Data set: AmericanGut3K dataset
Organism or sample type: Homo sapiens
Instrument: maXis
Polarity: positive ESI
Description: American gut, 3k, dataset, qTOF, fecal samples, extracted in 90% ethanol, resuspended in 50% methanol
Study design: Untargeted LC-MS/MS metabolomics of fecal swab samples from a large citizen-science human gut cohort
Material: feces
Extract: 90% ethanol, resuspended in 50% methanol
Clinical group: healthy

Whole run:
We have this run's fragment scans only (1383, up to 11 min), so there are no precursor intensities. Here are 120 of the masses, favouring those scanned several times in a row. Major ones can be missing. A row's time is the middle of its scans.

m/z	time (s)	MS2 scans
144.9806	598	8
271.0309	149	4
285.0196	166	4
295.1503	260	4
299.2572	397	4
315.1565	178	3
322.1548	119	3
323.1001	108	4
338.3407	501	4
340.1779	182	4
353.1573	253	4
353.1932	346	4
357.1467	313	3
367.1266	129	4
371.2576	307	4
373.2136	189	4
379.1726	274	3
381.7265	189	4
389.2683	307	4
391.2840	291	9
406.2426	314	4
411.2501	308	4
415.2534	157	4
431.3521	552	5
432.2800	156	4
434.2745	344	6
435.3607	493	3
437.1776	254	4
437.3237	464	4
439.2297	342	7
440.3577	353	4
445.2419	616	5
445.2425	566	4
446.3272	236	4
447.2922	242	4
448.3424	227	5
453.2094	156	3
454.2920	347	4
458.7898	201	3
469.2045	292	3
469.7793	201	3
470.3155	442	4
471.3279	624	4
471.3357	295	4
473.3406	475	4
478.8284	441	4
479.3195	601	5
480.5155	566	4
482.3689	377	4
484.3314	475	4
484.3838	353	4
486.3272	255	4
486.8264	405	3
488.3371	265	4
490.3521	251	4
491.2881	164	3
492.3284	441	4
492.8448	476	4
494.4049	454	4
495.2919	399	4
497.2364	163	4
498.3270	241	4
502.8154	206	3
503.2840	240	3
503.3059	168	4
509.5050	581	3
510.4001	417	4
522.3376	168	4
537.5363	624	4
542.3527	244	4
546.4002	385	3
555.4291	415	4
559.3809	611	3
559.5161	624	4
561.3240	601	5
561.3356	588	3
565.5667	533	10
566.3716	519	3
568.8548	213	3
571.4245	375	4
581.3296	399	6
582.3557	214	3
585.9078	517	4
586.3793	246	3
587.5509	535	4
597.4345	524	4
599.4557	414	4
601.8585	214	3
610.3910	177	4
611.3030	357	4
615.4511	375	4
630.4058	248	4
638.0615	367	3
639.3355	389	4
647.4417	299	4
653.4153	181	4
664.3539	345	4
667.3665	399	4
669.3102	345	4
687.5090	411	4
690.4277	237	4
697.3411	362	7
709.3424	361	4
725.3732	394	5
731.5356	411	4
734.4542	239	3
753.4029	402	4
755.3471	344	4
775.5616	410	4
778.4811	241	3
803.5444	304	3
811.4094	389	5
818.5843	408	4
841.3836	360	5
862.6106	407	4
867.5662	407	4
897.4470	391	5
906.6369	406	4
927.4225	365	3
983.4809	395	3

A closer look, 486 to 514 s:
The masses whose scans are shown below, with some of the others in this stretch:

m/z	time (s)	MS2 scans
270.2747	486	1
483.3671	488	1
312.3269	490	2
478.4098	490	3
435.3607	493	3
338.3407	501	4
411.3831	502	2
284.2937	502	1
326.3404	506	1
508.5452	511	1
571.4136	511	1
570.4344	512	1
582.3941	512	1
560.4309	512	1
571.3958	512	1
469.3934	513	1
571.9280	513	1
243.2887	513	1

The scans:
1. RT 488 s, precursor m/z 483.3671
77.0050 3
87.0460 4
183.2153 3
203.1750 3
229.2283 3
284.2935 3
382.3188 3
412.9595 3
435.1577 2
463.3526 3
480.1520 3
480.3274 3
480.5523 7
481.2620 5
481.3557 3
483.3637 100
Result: Ion formula probably C26H52NaO6+. A better scan would help confirm this.

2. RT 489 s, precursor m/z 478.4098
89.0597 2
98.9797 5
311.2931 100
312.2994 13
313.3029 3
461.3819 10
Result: Composition C26H56NO6+; not identified further. Some main peaks are unassigned, so the spectrum may be mixed.

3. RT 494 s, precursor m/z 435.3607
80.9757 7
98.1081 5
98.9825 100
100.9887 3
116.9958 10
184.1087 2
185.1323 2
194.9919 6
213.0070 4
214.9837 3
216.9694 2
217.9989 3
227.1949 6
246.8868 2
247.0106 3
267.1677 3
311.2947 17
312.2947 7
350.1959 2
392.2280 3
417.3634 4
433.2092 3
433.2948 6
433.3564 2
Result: Composition C24H52O4P+; not identified further. A better scan would help confirm this. Some main peaks are unassigned, so the spectrum may be mixed.

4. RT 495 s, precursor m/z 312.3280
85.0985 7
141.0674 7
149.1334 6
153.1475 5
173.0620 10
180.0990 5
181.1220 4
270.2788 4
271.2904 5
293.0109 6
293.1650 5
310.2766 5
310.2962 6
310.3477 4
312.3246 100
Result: Ion formula probably C20H42NO+. A better scan would help confirm this.

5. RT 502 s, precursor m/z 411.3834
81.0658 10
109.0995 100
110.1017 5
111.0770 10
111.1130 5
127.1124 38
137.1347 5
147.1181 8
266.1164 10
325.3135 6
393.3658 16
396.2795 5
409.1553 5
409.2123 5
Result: Composition C26H51O3+; not identified further. A better scan would help confirm this. Some main peaks are unassigned, so the spectrum may be mixed.

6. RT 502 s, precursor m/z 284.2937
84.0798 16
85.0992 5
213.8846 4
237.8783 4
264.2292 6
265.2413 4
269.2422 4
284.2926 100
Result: Likely formula C18H37NO ([M+H]+, ion C18H38NO+).

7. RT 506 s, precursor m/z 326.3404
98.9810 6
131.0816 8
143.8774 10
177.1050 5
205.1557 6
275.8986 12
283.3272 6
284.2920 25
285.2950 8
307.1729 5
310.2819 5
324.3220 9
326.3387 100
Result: Composition C21H44NO+; not identified further. A better scan would help confirm this.

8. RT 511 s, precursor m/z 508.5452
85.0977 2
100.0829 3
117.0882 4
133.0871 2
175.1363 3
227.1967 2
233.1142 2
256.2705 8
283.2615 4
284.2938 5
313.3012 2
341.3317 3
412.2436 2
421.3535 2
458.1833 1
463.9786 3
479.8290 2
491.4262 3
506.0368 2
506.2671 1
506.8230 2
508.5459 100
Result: Ion formula probably C34H70NO+. A better scan would help confirm this.

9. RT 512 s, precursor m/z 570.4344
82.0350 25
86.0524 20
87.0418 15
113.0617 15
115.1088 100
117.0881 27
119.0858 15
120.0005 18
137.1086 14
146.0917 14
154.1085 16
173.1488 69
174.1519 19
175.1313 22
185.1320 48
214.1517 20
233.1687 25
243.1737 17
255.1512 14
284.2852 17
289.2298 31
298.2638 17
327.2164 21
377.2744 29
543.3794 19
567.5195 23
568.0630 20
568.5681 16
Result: Small ions: 146.0917 C5H12N3O2+, 119.0858 C9H11+.

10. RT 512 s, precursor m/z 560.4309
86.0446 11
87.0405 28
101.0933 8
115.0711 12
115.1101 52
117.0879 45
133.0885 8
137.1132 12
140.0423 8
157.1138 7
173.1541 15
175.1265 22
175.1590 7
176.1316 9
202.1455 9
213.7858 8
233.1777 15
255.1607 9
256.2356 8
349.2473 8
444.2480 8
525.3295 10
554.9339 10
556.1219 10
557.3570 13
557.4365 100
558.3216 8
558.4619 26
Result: Small ions: 173.1541 C10H21O2+.

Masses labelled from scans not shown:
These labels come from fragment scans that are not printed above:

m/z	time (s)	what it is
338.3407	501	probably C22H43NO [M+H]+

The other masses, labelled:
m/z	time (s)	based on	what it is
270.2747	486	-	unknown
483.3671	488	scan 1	tentatively C26H52NaO6+
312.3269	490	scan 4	tentatively C20H42NO+
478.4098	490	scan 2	probably C26H56NO6+ (the spectrum may be mixed)
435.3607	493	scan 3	probably C24H52O4P+ (the spectrum may be mixed)
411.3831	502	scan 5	probably C26H51O3+ (the spectrum may be mixed)
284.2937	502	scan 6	probably C18H37NO [M+H]+
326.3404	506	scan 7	probably C21H44NO+
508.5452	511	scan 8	tentatively C34H70NO+
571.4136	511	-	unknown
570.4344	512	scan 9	unknown
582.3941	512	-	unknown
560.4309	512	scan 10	unknown
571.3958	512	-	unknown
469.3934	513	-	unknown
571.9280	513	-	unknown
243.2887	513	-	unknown